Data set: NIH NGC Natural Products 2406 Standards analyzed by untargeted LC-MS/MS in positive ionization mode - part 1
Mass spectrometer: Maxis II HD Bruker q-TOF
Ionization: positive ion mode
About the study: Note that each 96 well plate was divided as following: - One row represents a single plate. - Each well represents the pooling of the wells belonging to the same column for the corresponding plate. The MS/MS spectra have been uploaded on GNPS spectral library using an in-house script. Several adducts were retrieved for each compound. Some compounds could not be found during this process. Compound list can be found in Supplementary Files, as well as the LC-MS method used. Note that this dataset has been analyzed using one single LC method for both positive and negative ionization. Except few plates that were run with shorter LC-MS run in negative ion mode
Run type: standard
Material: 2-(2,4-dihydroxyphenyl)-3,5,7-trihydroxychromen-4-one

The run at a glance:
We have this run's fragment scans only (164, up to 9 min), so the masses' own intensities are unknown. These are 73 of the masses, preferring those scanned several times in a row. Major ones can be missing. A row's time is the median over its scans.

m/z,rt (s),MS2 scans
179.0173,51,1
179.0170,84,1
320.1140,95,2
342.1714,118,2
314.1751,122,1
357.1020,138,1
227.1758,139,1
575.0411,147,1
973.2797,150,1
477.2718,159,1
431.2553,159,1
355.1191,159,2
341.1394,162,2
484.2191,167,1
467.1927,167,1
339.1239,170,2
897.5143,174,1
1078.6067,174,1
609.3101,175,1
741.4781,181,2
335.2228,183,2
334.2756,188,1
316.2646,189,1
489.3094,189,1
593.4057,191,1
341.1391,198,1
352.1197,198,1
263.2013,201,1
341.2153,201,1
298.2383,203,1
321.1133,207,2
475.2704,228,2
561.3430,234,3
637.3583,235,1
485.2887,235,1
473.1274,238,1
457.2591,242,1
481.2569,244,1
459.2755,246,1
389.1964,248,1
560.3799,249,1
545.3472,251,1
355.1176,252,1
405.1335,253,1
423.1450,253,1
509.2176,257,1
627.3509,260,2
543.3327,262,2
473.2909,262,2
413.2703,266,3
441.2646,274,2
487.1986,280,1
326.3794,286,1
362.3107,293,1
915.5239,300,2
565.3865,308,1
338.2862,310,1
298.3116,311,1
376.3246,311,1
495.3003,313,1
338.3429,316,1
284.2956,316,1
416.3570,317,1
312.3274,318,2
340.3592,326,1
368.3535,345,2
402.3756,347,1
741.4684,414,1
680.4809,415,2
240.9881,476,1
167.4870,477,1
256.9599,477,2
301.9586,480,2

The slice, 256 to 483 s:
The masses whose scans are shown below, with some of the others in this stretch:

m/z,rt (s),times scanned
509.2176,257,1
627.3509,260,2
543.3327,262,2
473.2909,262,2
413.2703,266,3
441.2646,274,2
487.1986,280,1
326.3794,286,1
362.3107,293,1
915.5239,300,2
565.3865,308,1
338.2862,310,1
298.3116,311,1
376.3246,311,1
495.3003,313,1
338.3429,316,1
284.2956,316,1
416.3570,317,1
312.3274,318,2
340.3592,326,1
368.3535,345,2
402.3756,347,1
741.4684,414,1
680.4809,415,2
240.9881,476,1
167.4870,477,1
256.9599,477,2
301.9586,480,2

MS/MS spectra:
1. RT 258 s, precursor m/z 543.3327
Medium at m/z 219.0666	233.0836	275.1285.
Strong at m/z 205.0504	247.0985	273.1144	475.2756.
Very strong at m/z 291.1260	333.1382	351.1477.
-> C32H47O7+; most likely C32H46O7 as [M+H]+. No structure assigned. This scan alone may not settle the call. (p = 0.85).
Peak assignments:
475.2756: C27H39O7+ (C5H8 lost)
351.1477: C18H23O7+
291.1260: C16H19O5+
275.1285: C16H19O4+
273.1144: C16H17O4+
247.0985: C14H15O4+
233.0836: C13H13O4+
219.0666: C12H11O4+
205.0504: C11H9O4+

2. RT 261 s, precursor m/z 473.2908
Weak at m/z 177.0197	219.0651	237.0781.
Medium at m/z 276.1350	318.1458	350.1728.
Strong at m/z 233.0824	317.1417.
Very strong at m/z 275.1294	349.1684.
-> C28H41O6+; most likely C28H40O6 as [M+H]+. No structure assigned. (p = 0.96).
Peak assignments:
349.1684: C19H25O6+
317.1417: C18H21O5+
275.1294: C16H19O4+
237.0781: C12H13O5+
233.0824: C13H13O4+
219.0651: C12H11O4+
177.0197: C9H5O4+

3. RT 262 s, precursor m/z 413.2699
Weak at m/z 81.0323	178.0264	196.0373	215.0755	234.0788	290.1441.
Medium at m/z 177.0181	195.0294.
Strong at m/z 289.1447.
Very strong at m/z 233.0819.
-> Best ion formula, uncertain: C26H37O4+. (p = 0.86).
Peak assignments:
289.1447: C17H21O4+
233.0819: C13H13O4+
177.0181: C9H5O4+
Candidates for C26H36O4 [M+H]+, with the chance of each:
CC(C)=CCC1=C2OC(C)(C)C=CC2(CC=C(C)C)C(=O)C(C(=O)CC(C)C)=C1O: 14%
CCC(C)C(=O)C1=C(O)C(CC=C(C)C)=C2OC(C)(C)C=CC2(CC=C(C)C)C1=O (in silico): 4%
something else: 82%

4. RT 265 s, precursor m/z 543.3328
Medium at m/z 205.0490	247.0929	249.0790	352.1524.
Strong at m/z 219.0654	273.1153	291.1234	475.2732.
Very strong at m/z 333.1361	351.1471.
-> C32H47O7+; most likely C32H46O7 as [M+H]+. No structure assigned. This scan alone may not settle the call. (p = 0.79).
Peak assignments:
475.2732: C27H39O7+ (C5H8 lost)
351.1471: C18H23O7+
333.1361: C18H21O6+
291.1234: C16H19O5+
273.1153: C16H17O4+
249.0790: C13H13O5+
219.0654: C12H11O4+
205.0490: C11H9O4+

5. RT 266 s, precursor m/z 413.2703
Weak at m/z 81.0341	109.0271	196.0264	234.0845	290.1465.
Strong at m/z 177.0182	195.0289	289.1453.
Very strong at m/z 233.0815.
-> Best ion formula, uncertain: C26H37O4+. (p = 0.86).
Peak assignments:
289.1453: C17H21O4+
233.0815: C13H13O4+
177.0182: C9H5O4+
109.0271: C6H5O2+
Candidates for C26H36O4 [M+H]+, with the chance of each:
CC(C)=CCC1=C2OC(C)(C)C=CC2(CC=C(C)C)C(=O)C(C(=O)CC(C)C)=C1O: 14%
CCC(C)C(=O)C1=C(O)C(CC=C(C)C)=C2OC(C)(C)C=CC2(CC=C(C)C)C1=O (in silico): 4%
something else: 82%

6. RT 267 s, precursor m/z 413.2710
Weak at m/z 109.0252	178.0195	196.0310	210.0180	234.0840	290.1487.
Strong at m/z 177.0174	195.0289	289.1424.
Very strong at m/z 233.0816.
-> Best ion formula, uncertain: C26H37O4+. (p = 0.86).
Peak assignments:
289.1424: C17H21O4+
233.0816: C13H13O4+
177.0174: C9H5O4+
Candidates for C26H36O4 [M+H]+, with the chance of each:
CC(C)=CCC1=C2OC(C)(C)C=CC2(CC=C(C)C)C(=O)C(C(=O)CC(C)C)=C1O: 14%
CCC(C)C(=O)C1=C(O)C(CC=C(C)C)=C2OC(C)(C)C=CC2(CC=C(C)C)C1=O (in silico): 4%
something else: 82%

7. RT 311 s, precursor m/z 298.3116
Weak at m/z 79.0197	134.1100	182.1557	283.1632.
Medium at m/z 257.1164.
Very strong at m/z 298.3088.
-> Best ion formula, uncertain: C19H40NO+.

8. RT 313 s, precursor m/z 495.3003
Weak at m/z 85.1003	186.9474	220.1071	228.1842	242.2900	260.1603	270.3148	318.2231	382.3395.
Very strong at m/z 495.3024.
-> The ion is C29H45NaO3P+. Another ion of the same compound would help confirm this.

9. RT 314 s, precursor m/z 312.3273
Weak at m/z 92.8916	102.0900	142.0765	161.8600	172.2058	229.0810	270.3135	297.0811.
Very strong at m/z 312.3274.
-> Best ion formula, uncertain: C20H42NO+. This scan alone may not settle the call.

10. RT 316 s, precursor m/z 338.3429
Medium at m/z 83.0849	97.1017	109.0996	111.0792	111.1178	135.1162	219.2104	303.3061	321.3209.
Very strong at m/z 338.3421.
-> Tentatively the lipid FA 22:1 amide (C22H43NO, [M+H]+). (p = 0.61).
Peak assignments:
338.3421: C22H44NO+ (precursor)
303.3061: C22H39+ (H2O + NH3 lost)
135.1162: C10H15+
111.1178: C8H15+
111.0792: C7H11O+
109.0996: C8H13+
97.1017: C7H13+
83.0849: C6H11+

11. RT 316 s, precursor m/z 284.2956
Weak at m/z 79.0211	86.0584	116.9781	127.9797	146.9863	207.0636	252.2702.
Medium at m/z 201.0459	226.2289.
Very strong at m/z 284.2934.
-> Best ion formula, uncertain: C18H38NO+.

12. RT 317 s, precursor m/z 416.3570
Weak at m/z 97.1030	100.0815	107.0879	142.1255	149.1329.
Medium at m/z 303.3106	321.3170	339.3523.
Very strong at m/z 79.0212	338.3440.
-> Best ion formula, uncertain: C27H46NO2+. This scan alone may not settle the call.

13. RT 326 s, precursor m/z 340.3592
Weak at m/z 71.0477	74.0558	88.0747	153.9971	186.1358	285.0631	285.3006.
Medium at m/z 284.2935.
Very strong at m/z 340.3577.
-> Tentatively N-butyloctadecanamide, CCCCCCCCCCCCCCCCCC(=O)NCCCC or a related isomer (C22H45NO, [M+H]+). (p = 0.51).
Peak assignments:
340.3577: C22H46NO+ (precursor)
284.2935: C18H38NO+ (C4H8 lost)
88.0747: C4H10NO+
Candidates for C22H45NO [M+H]+, with the chance of each:
N-butyloctadecanamide, CCCCCCCCCCCCCCCCCC(=O)NCCCC: 12%
something else: 88%

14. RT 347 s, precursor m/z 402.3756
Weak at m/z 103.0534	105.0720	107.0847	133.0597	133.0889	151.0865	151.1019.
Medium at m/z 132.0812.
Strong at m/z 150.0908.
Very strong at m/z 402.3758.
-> Best ion formula, uncertain: C27H48NO+. This scan alone may not settle the call. (p = 0.73).
Peak assignments:
402.3758: C27H48NO+ (precursor)
150.0908: C9H12NO+
132.0812: C9H10N+
107.0847: C8H11+
105.0720: C8H9+
103.0534: C8H7+
Candidates for C27H47NO [M+H]+, with the chance of each:
N-octadecyl-3-phenylpropanamide, CCCCCCCCCCCCCCCCCCNC(=O)CCc1ccccc1: 11%
CCCCCCCCCCCCCCCCCCNC(=O)c1ccc(CC)cc1 (in silico): 7%
something else: 82%

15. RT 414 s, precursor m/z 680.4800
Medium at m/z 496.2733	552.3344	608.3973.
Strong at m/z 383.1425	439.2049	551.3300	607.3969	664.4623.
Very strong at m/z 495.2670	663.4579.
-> [M+NH4]+ of C42H63O4P, probably Tris(2,4-di-tert-butylphenyl)phosphate, CC(C)(C)c1ccc(OP(=O)(Oc2ccc(C(C)(C)C)cc2C(C)(C)C)Oc2ccc(C(C)(C)C)cc2C(C)(C)C)c(C(C)(C)C)c1. (p = 0.85).
Peak assignments:
663.4579: C42H64O4P+ (NH3 lost)
607.3969: C38H56O4P+ (C4H11N lost)
551.3300: C34H48O4P+
495.2670: C30H40O4P+
439.2049: C26H32O4P+
383.1425: C22H24O4P+
Candidates for C42H63O4P [M+NH4]+, with the chance of each:
Tris(2,4-di-tert-butylphenyl)phosphate, CC(C)(C)c1ccc(OP(=O)(Oc2ccc(C(C)(C)C)cc2C(C)(C)C)Oc2ccc(C(C)(C)C)cc2C(C)(C)C)c(C(C)(C)C)c1: 85%
something else: 15%

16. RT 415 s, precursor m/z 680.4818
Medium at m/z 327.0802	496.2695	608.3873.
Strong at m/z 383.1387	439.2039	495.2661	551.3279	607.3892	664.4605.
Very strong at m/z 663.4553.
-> [M+NH4]+ of C42H63O4P, probably Tris(2,4-di-tert-butylphenyl)phosphate, CC(C)(C)c1ccc(OP(=O)(Oc2ccc(C(C)(C)C)cc2C(C)(C)C)Oc2ccc(C(C)(C)C)cc2C(C)(C)C)c(C(C)(C)C)c1. (p = 0.84). Class: Organic phosphoric acids and derivatives.
Peak assignments:
663.4553: C42H64O4P+ (NH3 lost)
608.3873: C37H55NO4P+ (C5H12 lost)
607.3892: C38H56O4P+ (C4H11N lost)
551.3279: C34H48O4P+
495.2661: C30H40O4P+
439.2039: C26H32O4P+
383.1387: C22H24O4P+
Candidates for C42H63O4P [M+NH4]+, with the chance of each:
Tris(2,4-di-tert-butylphenyl)phosphate, CC(C)(C)c1ccc(OP(=O)(Oc2ccc(C(C)(C)C)cc2C(C)(C)C)Oc2ccc(C(C)(C)C)cc2C(C)(C)C)c(C(C)(C)C)c1: 84%
something else: 16%

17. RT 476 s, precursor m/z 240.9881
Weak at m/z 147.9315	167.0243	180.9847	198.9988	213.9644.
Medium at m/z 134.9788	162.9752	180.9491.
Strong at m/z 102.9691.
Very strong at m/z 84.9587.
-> Likely inorganic or metal-containing ion. (p = 0.80)

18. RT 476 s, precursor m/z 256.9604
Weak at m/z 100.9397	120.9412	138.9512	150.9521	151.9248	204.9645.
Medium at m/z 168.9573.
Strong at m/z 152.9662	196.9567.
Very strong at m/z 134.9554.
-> Likely inorganic or metal-containing ion. (p = 0.80)

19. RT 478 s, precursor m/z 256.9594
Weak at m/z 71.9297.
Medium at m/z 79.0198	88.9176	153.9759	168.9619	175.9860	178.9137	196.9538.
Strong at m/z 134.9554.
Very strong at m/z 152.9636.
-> Likely inorganic or metal-containing ion. (p = 0.80)

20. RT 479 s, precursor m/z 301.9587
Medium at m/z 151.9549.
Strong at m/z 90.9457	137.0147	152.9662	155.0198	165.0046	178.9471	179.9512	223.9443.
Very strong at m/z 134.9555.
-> Likely inorganic or metal-containing ion. This scan alone may not settle the call. (p = 0.75)

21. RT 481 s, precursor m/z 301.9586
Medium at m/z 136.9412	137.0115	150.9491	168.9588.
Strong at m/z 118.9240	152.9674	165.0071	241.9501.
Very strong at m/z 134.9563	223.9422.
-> Likely inorganic or metal-containing ion. This scan alone may not settle the call. (p = 0.75)

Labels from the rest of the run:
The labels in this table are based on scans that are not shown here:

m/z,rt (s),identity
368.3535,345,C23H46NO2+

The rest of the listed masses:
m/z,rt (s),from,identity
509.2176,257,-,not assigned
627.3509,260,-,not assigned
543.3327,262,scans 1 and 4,probably C32H46O7 [M+H]+
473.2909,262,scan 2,probably C28H40O6 [M+H]+
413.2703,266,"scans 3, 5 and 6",tentatively C26H37O4+
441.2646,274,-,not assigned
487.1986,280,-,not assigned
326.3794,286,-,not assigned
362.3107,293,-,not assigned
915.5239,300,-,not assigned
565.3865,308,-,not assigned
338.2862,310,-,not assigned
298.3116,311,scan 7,tentatively C19H40NO+
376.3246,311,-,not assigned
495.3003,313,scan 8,probably C29H45NaO3P+
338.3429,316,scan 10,"tentatively FA 22:1 amide, C22H43NO [M+H]+, usually a lab contaminant"
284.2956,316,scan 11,tentatively C18H38NO+
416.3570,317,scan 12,tentatively C27H46NO2+
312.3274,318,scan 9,tentatively C20H42NO+
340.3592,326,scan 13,"tentatively N-butyloctadecanamide or an isomer, C22H45NO [M+H]+"
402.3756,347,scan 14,tentatively C27H48NO+
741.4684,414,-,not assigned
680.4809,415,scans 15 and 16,"likely Tris(2,4-di-tert-butylphenyl)phosphate, C42H63O4P [M+NH4]+, usually a lab contaminant"
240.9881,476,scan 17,probably an inorganic or metal-containing ion
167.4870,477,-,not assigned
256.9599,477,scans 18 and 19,probably an inorganic or metal-containing ion
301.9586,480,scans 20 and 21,probably an inorganic or metal-containing ion